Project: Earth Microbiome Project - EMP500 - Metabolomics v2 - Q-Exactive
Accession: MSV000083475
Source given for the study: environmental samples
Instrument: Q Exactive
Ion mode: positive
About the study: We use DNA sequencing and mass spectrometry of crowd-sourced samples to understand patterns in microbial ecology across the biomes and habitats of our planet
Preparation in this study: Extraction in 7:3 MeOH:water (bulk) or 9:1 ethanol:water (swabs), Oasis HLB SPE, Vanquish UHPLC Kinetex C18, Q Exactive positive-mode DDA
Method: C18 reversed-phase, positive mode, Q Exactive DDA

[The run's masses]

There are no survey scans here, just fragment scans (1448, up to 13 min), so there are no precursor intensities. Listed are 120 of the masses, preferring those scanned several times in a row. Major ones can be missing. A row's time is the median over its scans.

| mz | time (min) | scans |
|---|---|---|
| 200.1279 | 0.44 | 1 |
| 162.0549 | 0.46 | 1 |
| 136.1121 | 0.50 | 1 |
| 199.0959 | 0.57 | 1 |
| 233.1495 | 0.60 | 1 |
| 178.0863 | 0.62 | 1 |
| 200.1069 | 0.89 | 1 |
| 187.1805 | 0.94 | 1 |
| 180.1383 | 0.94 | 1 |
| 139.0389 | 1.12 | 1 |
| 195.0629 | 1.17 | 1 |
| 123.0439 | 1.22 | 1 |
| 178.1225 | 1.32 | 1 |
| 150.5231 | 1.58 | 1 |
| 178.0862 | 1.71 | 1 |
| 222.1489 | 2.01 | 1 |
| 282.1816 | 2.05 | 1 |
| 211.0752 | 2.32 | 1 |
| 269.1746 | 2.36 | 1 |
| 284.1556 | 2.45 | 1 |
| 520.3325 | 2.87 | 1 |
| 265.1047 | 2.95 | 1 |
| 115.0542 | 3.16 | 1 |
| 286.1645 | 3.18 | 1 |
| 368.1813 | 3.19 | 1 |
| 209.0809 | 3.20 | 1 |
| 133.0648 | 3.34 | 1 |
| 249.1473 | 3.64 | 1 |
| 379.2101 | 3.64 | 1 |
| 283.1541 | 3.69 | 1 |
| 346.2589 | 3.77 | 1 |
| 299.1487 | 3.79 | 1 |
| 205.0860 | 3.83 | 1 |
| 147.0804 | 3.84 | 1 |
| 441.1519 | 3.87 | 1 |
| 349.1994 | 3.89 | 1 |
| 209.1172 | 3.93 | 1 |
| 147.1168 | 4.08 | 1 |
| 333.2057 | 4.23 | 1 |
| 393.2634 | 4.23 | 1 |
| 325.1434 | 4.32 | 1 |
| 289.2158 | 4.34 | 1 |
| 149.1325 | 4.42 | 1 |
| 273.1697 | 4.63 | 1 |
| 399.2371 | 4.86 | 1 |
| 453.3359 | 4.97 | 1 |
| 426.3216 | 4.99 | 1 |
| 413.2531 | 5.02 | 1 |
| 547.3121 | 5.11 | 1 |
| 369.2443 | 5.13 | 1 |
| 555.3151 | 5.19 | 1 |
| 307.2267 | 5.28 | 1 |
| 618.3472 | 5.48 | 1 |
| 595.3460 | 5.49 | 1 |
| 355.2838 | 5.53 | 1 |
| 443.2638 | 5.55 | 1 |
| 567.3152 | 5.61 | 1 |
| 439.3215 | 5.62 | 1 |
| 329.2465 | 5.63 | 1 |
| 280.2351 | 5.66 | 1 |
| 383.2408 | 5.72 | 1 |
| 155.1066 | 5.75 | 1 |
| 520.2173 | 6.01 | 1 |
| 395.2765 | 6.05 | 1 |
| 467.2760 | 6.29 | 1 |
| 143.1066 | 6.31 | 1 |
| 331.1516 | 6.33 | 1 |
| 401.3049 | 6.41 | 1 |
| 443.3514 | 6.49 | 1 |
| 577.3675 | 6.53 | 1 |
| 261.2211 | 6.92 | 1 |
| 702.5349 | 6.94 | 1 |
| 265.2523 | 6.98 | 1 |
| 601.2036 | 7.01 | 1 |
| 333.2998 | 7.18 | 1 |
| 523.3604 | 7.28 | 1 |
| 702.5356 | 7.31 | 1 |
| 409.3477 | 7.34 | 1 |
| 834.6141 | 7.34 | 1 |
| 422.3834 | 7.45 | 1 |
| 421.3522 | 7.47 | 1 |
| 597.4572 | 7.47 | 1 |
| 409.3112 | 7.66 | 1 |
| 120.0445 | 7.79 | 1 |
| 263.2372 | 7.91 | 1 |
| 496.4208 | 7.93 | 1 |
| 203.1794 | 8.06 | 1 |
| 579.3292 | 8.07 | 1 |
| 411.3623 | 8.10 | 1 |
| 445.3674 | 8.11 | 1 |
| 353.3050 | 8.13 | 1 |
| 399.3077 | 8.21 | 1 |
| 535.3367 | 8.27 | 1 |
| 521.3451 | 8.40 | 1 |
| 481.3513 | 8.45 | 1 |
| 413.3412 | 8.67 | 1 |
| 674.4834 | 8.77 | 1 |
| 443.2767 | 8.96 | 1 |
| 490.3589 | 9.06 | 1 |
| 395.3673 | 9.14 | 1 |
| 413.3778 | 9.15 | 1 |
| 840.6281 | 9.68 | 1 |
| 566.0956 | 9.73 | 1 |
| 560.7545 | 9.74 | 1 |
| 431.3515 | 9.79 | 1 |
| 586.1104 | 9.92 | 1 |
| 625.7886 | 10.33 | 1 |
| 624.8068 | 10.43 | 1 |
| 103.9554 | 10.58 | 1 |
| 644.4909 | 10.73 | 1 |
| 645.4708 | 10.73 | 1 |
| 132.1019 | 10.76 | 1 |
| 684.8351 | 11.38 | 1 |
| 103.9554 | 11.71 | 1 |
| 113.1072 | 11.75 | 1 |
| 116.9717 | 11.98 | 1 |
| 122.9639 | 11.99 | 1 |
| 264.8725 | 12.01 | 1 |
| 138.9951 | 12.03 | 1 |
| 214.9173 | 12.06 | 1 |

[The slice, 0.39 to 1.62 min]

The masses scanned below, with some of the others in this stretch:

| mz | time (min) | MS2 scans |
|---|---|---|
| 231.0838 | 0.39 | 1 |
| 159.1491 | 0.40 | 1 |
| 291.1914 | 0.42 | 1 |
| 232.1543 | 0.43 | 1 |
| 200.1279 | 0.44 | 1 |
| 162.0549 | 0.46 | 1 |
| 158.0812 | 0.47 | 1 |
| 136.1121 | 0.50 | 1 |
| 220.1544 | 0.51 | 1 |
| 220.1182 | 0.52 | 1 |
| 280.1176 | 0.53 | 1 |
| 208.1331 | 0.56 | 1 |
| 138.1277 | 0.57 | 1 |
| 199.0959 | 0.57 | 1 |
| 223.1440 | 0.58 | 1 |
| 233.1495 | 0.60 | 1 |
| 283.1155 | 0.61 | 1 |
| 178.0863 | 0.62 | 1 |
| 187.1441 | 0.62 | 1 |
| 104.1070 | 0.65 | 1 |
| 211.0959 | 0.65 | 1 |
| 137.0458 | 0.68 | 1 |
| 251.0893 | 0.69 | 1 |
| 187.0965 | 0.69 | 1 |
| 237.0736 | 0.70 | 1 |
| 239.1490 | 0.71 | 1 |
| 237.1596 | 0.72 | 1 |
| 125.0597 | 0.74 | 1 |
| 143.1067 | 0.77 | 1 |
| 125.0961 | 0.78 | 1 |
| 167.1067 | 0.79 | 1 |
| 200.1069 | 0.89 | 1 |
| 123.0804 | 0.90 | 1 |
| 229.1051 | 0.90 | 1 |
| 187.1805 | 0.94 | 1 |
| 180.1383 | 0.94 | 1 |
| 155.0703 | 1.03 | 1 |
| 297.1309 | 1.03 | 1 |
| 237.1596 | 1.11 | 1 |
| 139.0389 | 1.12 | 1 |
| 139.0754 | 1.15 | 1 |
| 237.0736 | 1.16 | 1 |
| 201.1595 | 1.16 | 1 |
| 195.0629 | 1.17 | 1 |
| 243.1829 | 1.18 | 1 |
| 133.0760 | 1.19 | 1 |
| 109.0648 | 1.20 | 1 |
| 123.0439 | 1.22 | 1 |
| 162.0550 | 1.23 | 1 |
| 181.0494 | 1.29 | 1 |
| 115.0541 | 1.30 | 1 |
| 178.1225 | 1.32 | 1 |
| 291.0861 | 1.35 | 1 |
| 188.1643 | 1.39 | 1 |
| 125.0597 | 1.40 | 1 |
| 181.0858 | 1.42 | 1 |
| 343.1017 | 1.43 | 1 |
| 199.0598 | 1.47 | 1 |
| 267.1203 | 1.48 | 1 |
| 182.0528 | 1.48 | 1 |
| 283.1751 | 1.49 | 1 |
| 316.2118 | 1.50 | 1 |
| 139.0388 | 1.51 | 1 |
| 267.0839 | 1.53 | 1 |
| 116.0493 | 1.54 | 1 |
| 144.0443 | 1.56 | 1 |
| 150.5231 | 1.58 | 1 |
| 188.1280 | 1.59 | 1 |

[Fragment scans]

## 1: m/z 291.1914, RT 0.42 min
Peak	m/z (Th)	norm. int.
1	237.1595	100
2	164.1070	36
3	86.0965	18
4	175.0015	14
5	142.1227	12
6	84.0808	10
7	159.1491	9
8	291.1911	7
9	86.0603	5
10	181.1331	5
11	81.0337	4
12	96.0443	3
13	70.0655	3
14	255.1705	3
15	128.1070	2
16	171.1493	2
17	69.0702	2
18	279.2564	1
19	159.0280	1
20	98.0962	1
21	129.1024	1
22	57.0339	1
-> Ion formula probably C13H27N2O5+. (p = 0.51).
Peaks:
  291.1911 C13H27N2O5+ (precursor)
  237.1595 C13H21N2O2+ loss of 3 H2O
  181.1331 C10H17N2O+
  164.1070 C10H14NO+
  159.1491 C8H19N2O+
  142.1227 C8H16NO+
  86.0965 C5H12N+
  86.0603 C4H8NO+
  84.0808 C5H10N+
  81.0337 C5H5O+
Candidates for C13H26N2O5 [M+H]+, with the chance of each:
  0.13 CCC(=O)NCCCCCNCC(=O)C(O)C(O)CO (in silico)
  0.87 none of these

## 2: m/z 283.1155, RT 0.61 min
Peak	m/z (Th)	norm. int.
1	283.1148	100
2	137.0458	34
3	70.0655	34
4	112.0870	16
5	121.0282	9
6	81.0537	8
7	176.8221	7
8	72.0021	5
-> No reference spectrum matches. Tentative formulas, best first: C10H15N6O4+, score 0.10. Small ions: 137.0458 C5H5N4O+, 112.0870 C5H10N3+, 70.0655 C4H8N+.

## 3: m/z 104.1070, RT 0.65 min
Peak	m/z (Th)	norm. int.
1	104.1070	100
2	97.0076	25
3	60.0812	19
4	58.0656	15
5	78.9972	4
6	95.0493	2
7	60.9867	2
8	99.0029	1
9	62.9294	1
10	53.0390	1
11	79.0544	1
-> Ion formula C5H14NO+; adduct and structure open. (p = 1.00). Class: Organonitrogen compounds.
Peaks:
  104.1070 C5H14NO+ (precursor)
  60.0812 C3H10N+ loss of C2H4O
  58.0656 C3H8N+ loss of C2H6O

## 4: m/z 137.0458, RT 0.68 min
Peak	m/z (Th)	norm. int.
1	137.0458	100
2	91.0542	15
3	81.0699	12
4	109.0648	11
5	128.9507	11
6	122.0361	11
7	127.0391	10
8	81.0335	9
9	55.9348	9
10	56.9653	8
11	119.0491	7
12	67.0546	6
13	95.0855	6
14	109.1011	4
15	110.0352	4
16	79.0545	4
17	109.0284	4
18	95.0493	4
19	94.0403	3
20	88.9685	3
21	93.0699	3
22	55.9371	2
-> Ion formula probably C5H5N4O+. A better scan would help confirm this.

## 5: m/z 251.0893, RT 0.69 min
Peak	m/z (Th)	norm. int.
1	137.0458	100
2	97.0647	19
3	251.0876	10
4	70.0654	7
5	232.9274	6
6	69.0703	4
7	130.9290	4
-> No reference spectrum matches. Tentative formulas, best first: C9H11N6O3+, score 0.12. Small ions: 137.0458 C5H5N4O+, 97.0647 C6H9O+, 70.0654 C4H8N+.

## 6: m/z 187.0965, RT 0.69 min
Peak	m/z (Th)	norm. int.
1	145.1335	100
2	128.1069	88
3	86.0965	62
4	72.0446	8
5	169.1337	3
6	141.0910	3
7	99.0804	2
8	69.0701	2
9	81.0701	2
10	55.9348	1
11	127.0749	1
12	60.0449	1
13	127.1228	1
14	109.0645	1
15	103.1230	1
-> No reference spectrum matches. Formula: undetermined.

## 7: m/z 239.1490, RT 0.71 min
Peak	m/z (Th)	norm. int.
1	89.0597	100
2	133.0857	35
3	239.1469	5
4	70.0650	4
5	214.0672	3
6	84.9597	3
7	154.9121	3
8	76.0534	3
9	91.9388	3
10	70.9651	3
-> Likely pentaethylene glycol, OCCOCCOCCOCCOCCO (C10H22O6, [M+H]+). (p = 0.83). Class: Organooxygen compounds.
Peaks:
  239.1469 C10H23O6+ (precursor)
  133.0857 C6H13O3+ from *CCOCCOCCO
  89.0597 C4H9O2+ from *CCOCCO
Candidates for C10H22O6 [M+H]+, with the chance of each:
  0.83 pentaethylene glycol, OCCOCCOCCOCCOCCO
  0.17 none of these

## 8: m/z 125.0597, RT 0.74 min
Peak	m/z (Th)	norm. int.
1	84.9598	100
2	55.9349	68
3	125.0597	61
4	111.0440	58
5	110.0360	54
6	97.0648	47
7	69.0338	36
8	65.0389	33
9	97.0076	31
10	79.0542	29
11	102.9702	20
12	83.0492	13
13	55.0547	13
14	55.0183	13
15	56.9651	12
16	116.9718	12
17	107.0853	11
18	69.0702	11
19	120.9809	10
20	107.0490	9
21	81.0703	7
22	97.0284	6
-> Ion formula C7H9O2+; adduct and structure open. (p = 1.00). Class: Phenols.
Peaks:
  125.0597 C7H9O2+ (precursor)
  111.0440 C6H7O2+ loss of CH2
  110.0360 C6H6O2+•
  107.0490 C7H7O+ loss of H2O
  97.0648 C6H9O+ loss of CO
  97.0284 C5H5O2+ loss of C2H4
  83.0492 C5H7O+ loss of C2H2O
  81.0703 C6H9+ loss of CO2
  79.0542 C6H7+ loss of CH2O2
  69.0702 C5H9+ loss of C2O2
  69.0338 C4H5O+ loss of C3H4O
  65.0389 C5H5+ loss of C2H4O2
  55.0547 C4H7+ loss of C3H2O2
  55.0183 C3H3O+ loss of C4H6O
Candidates for C7H8O2 [M+H]+, with the chance of each:
  0.17 Guaiacol, COc1ccccc1O
  0.05 4-Methylcatechol, Cc1ccc(O)c(O)c1
  0.04 Methylhydroquinone, Cc1cc(O)ccc1O
  0.04 4-Methoxyphenol, COc1ccc(O)cc1
  0.03 3-methylcatechol, Cc1cccc(O)c1O
  0.67 none of these

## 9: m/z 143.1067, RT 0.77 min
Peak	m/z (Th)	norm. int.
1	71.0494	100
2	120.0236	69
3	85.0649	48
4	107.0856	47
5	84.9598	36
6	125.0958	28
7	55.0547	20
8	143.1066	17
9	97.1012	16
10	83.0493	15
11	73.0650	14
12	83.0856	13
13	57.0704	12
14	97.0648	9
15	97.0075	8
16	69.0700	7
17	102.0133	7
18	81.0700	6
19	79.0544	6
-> Likely formula C8H14O2 ([M+H]+, ion C8H15O2+). (p = 0.86).
Peaks:
  143.1066 C8H15O2+ (precursor)
  125.0958 C8H13O+ loss of H2O
  107.0856 C8H11+ loss of 2 H2O
  97.1012 C7H13+ loss of CH2O2
  97.0648 C6H9O+ loss of C2H6O
  85.0649 C5H9O+ loss of C3H6O
  83.0856 C6H11+ loss of C2H4O2
  83.0493 C5H7O+ loss of C3H8O
  81.0700 C6H9+ loss of C2H6O2
  79.0544 C6H7+
  73.0650 C4H9O+ loss of C4H6O
  71.0494 C4H7O+ loss of C4H8O
  69.0700 C5H9+ loss of C3H6O2
  57.0704 C4H9+ loss of C4H6O2
  55.0547 C4H7+ loss of C4H8O2

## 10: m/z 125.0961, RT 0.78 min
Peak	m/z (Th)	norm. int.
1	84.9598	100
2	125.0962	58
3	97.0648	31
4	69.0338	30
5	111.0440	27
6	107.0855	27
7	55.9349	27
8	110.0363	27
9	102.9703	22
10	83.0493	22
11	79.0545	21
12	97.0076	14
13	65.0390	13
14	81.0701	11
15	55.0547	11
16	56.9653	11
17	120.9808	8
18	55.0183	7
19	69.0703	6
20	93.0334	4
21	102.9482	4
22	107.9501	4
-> Elutes with scan 9, and together they fit one molecule, C8H14O2, as [M+H]+ there and [M+H-H2O]+ here. The ion is then C8H13O+.

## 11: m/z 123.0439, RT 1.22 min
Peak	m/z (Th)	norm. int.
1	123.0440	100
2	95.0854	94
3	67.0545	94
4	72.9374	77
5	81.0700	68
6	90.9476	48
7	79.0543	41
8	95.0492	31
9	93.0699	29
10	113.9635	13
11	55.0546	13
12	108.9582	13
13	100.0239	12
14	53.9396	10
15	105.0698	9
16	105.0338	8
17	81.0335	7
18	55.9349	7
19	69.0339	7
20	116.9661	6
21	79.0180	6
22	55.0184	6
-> Likely formula C7H6O2 ([M+H]+, ion C7H7O2+).

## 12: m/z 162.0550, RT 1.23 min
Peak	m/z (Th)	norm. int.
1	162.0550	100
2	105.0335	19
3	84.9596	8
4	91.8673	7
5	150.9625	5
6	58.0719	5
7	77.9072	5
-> Ion formula probably C9H8NO2+.

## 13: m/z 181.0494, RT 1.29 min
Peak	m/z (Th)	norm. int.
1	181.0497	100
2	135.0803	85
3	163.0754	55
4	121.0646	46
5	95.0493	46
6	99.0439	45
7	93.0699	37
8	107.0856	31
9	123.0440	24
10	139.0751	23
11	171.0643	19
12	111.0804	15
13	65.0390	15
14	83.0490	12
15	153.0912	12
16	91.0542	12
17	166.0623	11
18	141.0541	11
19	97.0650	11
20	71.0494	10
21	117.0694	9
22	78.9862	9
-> Ion formula C9H9O4+; adduct and structure open.

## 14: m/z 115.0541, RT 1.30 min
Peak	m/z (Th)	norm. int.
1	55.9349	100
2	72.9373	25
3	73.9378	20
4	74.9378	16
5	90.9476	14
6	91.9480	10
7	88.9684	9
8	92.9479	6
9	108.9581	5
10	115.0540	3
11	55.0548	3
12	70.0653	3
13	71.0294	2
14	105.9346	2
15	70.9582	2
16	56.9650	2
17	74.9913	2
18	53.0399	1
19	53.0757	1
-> Reads as inorganic or metal-containing ion. (p = 0.80)

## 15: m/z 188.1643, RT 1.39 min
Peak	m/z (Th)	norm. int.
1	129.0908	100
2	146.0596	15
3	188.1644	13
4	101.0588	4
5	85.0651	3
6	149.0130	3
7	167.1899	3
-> Likely formula C10H22NO2 ([M]+, ion C10H22NO2+). (p = 0.89). Class: Organonitrogen compounds.
Peaks:
  188.1644 C10H22NO2+ (precursor)
  129.0908 C7H13O2+ loss of C3H9N
Candidates for C10H22NO2 [M]+, with the chance of each:
  0.19 trimethyl(2-pentanoyloxyethyl)azanium, CCCCC(=O)OCC[N+](C)(C)C
  0.16 trimethyl-[2-(3-methylbutanoyloxy)ethyl]azanium, CC(C)CC(=O)OCC[N+](C)(C)C
  0.65 none of these

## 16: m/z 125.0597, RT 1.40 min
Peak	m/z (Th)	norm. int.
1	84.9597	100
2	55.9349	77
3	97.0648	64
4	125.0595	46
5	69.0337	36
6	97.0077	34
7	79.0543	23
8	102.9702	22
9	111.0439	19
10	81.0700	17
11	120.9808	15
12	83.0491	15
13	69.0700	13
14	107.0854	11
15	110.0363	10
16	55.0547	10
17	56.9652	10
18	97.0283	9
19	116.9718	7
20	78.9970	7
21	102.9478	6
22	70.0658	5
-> Ion formula C7H9O2+; adduct and structure open. Some main peaks are unassigned, so the spectrum may be mixed.

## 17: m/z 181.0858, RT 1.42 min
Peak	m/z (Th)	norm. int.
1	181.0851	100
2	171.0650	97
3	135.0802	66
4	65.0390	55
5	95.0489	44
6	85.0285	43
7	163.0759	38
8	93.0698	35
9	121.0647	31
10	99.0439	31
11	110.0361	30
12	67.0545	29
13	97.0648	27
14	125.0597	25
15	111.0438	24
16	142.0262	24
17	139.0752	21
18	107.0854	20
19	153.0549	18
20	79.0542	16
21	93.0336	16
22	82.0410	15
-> Ion formula C10H13O3+; adduct and structure open. (p = 0.99).
Peaks:
  181.0851 C10H13O3+ (precursor)
  163.0759 C10H11O2+ loss of H2O
  153.0549 C8H9O3+ loss of C2H4
  139.0752 C8H11O2+ loss of C2H2O
  135.0802 C9H11O+ loss of CH2O2
  125.0597 C7H9O2+ loss of C3H4O
  121.0647 C8H9O+ loss of C2H4O2
  111.0438 C6H7O2+ loss of C4H6O
  110.0361 C6H6O2+•
  107.0854 C8H11+ loss of C2H2O3
  99.0439 C5H7O2+ loss of C5H6O
  97.0648 C6H9O+ loss of C4H4O2
  95.0489 C6H7O+ loss of C4H6O2
  93.0698 C7H9+ loss of C3H4O3
  93.0336 C6H5O+ loss of C4H8O2
  85.0285 C4H5O2+ loss of C6H8O
  79.0542 C6H7+
  67.0545 C5H7+
  65.0390 C5H5+

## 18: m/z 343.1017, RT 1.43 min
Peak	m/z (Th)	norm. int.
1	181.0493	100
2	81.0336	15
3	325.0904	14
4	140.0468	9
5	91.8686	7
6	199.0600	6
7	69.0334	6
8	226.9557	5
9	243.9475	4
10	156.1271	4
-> Tentatively COc1cc(C(=O)OCC2OC(O)C(O)C(O)C2O)cc(OC)c1O or a related isomer (C15H20O10, [M+H-H2O]+). (p = 0.52). Class: Tannins.
Peaks:
  199.0600 C9H11O5+
  181.0493 C9H9O4+
  81.0336 C5H5O+
  69.0334 C4H5O+
Candidates for C15H20O10 [M+H-H2O]+, with the chance of each:
  0.34 COc1cc(C(=O)OCC2OC(O)C(O)C(O)C2O)cc(OC)c1O
  0.05 Benzoic acid + 1O, 2MeO, O-Hex, COc1cc(C(=O)OC2OC(CO)C(O)C(O)C2O)cc(OC)c1O
  0.61 none of these

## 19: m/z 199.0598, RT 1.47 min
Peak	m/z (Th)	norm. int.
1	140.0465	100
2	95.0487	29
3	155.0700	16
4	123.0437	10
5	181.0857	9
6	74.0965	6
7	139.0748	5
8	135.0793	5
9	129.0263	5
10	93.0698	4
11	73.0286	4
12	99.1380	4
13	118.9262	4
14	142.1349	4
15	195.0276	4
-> [M+H]+ of C9H10O5; probably Syringic acid, COc1cc(C(=O)O)cc(OC)c1O or a near isomer. (p = 0.77). Class: Benzene and substituted derivatives.
Peaks:
  155.0700 C8H11O3+ loss of CO2
  140.0465 C7H8O3+•
  123.0437 C7H7O2+ loss of C2H4O3
  95.0487 C6H7O+
  93.0698 C7H9+
  73.0286 C3H5O2+
Candidates for C9H10O5 [M+H]+, with the chance of each:
  0.40 Syringic acid, COc1cc(C(=O)O)cc(OC)c1O
  0.60 none of these

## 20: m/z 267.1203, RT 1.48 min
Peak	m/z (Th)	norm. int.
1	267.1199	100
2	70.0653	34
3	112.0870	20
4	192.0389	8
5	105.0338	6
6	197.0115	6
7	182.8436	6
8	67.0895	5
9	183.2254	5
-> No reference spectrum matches. Tentative formulas, best first: C10H15N6O3+, score 0.12. Small ions: 112.0870 C5H10N3+, 70.0653 C4H8N+.

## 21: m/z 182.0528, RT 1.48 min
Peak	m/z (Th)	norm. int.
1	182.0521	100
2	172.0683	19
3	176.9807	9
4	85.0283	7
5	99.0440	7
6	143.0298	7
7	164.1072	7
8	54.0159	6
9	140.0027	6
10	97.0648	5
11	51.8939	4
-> Ion formula probably C9H9O4+. What was isolated is the M+1 isotope of that ion.

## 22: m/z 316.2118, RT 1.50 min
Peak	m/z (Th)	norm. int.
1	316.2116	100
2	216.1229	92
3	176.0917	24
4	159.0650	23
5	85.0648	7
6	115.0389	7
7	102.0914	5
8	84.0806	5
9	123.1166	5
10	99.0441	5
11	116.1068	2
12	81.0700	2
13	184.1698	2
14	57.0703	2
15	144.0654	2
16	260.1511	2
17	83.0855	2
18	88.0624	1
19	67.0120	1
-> Tentatively COC(=O)CCC(=O)OCCN1C(C)(C)CC(O)CC1(C)C (C16H29NO5, [M+H]+). (p = 0.66).
Peaks:
  316.2116 C16H30NO5+ (precursor)
  216.1229 C10H18NO4+
  176.0917 C7H14NO4+
  159.0650 C7H11O4+
  123.1166 C9H15+
  115.0389 C5H7O3+
  102.0914 C5H12NO+
  99.0441 C5H7O2+
  85.0648 C5H9O+
  84.0806 C5H10N+
Candidates for C16H29NO5 [M+H]+, with the chance of each:
  0.66 COC(=O)CCC(=O)OCCN1C(C)(C)CC(O)CC1(C)C
  0.06 C=C(CC(=O)OC)OOCCN1C(C)(C)CC(O)CC1(C)C
  0.03 COC(=O)CCC(=O)OCCN1C(C)(C)CCC(O)C1(C)C
  0.25 none of these

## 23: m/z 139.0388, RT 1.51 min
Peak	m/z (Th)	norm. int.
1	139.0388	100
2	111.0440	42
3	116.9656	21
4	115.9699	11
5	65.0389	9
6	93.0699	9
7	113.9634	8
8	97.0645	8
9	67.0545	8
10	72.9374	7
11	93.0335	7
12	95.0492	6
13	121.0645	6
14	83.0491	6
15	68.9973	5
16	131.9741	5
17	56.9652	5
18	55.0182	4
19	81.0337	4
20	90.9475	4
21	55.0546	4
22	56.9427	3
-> Likely formula C7H6O3 ([M+H]+, ion C7H7O3+). (p = 0.83).
Peaks:
  139.0388 C7H7O3+ (precursor)
  111.0440 C6H7O2+ loss of CO
  95.0492 C6H7O+ loss of CO2
  93.0335 C6H5O+ loss of CH2O2
  83.0491 C5H7O+ loss of C2O2
  81.0337 C5H5O+ loss of C2H2O2
  68.9973 C3HO2+ loss of C4H6O
  67.0545 C5H7+ loss of C2O3
  65.0389 C5H5+ loss of C2H2O3
  55.0546 C4H7+ loss of C3O3
  55.0182 C3H3O+ loss of C4H4O2
Candidates for C7H6O3 [M+H]+, with the chance of each:
  0.38 3,4-Dihydroxybenzaldehyde, O=Cc1ccc(O)c(O)c1
  0.11 2,5-Dihydroxybenzaldehyde, O=Cc1cc(O)ccc1O
  0.10 2,3-Dihydroxybenzaldehyde, O=Cc1cccc(O)c1O
  0.04 3,5-Dihydroxybenzaldehyde, O=Cc1cc(O)cc(O)c1
  0.37 none of these

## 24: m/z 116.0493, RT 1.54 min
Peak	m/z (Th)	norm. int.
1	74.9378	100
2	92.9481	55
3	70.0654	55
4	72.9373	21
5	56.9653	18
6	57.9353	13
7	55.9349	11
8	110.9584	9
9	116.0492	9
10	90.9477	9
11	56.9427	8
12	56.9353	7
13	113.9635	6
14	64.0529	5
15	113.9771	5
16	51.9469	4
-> Ion formula probably C8H6N+. This ion alone may not settle the call. Some main peaks are unassigned, so the spectrum may be mixed.

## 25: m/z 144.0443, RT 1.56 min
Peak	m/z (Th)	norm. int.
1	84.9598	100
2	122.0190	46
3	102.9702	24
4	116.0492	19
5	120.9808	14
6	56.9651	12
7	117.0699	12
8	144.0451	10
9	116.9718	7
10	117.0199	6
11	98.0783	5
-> Ion formula C9H6NO+; adduct and structure open.

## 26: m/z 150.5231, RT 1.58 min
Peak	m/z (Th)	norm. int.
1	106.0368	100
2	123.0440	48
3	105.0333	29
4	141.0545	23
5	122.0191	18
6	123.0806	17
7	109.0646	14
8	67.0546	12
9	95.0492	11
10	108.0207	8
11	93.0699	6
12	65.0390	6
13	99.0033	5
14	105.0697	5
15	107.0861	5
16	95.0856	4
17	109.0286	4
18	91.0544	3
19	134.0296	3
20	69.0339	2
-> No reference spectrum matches. Formula: undetermined.

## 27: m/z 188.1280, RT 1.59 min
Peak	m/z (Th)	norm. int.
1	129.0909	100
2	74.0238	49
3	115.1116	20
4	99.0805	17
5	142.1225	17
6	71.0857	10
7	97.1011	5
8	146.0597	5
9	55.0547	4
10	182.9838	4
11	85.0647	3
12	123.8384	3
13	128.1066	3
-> Tentatively 2-amino-4-oxononanoic acid, CCCCCC(=O)CC(N)C(=O)O (C9H17NO3, [M+H]+). (p = 0.67). Class: Carboxylic acids and derivatives.
Peaks:
  142.1225 C8H16NO+ loss of CH2O2
  129.0909 C7H13O2+ loss of C2H5NO
  115.1116 C7H15O+ loss of C2H3NO2
  99.0805 C6H11O+ loss of C3H7NO2
  97.1011 C7H13+ loss of C2H5NO3
  74.0238 C2H4NO2+
  71.0857 C5H11+
Candidates for C9H17NO3 [M+H]+, with the chance of each:
  0.67 2-amino-4-oxononanoic acid, CCCCCC(=O)CC(N)C(=O)O
  0.33 none of these

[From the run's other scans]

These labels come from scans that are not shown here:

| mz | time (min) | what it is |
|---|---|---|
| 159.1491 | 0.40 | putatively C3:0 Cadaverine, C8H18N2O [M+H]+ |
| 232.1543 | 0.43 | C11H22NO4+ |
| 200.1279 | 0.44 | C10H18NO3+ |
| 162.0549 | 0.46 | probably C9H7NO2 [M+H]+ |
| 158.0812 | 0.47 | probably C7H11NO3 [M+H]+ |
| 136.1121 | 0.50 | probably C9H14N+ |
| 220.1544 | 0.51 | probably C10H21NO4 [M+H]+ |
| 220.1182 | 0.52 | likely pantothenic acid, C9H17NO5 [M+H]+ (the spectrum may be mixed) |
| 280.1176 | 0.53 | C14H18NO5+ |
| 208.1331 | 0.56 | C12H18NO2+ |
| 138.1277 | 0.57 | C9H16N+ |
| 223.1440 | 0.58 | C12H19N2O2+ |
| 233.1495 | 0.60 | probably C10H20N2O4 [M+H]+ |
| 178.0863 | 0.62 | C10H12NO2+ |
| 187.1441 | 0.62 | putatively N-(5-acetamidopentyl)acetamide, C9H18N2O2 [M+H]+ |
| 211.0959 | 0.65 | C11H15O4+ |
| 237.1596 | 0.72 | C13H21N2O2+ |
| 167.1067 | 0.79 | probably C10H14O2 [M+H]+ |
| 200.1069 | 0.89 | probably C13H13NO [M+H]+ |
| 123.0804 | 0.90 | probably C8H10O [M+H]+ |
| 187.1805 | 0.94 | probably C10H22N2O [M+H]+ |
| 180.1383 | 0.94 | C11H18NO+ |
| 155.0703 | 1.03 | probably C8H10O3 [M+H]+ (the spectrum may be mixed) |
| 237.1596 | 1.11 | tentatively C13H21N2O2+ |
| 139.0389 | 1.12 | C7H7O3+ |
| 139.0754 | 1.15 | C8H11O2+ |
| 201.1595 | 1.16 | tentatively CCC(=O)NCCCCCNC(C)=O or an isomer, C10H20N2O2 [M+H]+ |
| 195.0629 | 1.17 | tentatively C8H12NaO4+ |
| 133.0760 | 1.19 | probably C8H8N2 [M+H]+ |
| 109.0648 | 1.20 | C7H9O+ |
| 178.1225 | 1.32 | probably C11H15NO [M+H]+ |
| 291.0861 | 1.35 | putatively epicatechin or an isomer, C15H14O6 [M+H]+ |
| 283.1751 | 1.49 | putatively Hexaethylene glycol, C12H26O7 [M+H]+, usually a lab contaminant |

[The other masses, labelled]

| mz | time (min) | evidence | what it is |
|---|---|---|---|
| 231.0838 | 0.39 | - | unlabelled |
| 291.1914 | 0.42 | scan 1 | tentatively C13H27N2O5+ |
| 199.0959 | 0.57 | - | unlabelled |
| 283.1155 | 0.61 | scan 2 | unlabelled |
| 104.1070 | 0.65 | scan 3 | C5H14NO+ |
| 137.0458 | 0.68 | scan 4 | tentatively C5H5N4O+ |
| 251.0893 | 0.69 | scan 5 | unlabelled |
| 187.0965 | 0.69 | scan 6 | unlabelled |
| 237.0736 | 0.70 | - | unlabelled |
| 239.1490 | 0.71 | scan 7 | likely pentaethylene glycol, C10H22O6 [M+H]+, usually a lab contaminant |
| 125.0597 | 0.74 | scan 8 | C7H9O2+ |
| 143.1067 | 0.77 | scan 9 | probably C8H14O2 [M+H]+ |
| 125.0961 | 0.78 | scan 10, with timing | probably [M+H-H2O]+ of the molecule that gives 143.1067 (C8H14O2) |
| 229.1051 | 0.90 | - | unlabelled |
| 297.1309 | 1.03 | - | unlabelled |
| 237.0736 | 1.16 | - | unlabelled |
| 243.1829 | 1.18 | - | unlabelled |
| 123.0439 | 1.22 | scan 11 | probably C7H6O2 [M+H]+ |
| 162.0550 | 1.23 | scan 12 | tentatively C9H8NO2+ |
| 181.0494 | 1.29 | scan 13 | probably C9H9O4+ |
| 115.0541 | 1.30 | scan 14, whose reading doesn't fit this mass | unlabelled |
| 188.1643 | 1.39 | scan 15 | probably C10H22NO2 [M]+ |
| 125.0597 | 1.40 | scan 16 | probably C7H9O2+ (the spectrum may be mixed) |
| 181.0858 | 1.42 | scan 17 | C10H13O3+ |
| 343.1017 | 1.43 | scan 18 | tentatively COc1cc(C(=O)OCC2OC(O)C(O)C(O)C2O)cc(OC)c1O or an isomer, C15H20O10 [M+H-H2O]+ |
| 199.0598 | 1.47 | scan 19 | likely Syringic acid or an isomer, C9H10O5 [M+H]+ |
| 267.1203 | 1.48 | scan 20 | unlabelled |
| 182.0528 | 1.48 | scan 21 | perhaps an isotope peak of C9H9O4+ |
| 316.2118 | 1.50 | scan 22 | tentatively COC(=O)CCC(=O)OCCN1C(C)(C)CC(O)CC1(C)C, C16H29NO5 [M+H]+, usually a lab contaminant |
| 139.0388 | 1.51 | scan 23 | probably C7H6O3 [M+H]+ |
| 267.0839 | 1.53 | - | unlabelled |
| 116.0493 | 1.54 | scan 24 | tentatively C8H6N+ (the spectrum may be mixed) |
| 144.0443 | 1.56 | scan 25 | probably C9H6NO+ |
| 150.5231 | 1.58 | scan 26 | unlabelled |
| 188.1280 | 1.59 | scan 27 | tentatively 2-amino-4-oxononanoic acid, C9H17NO3 [M+H]+ |

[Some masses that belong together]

- At 0.77 min, 2 masses probably come from one molecule, C8H14O2: 143.1067 [M+H]+ and 125.0961 [M+H-H2O]+.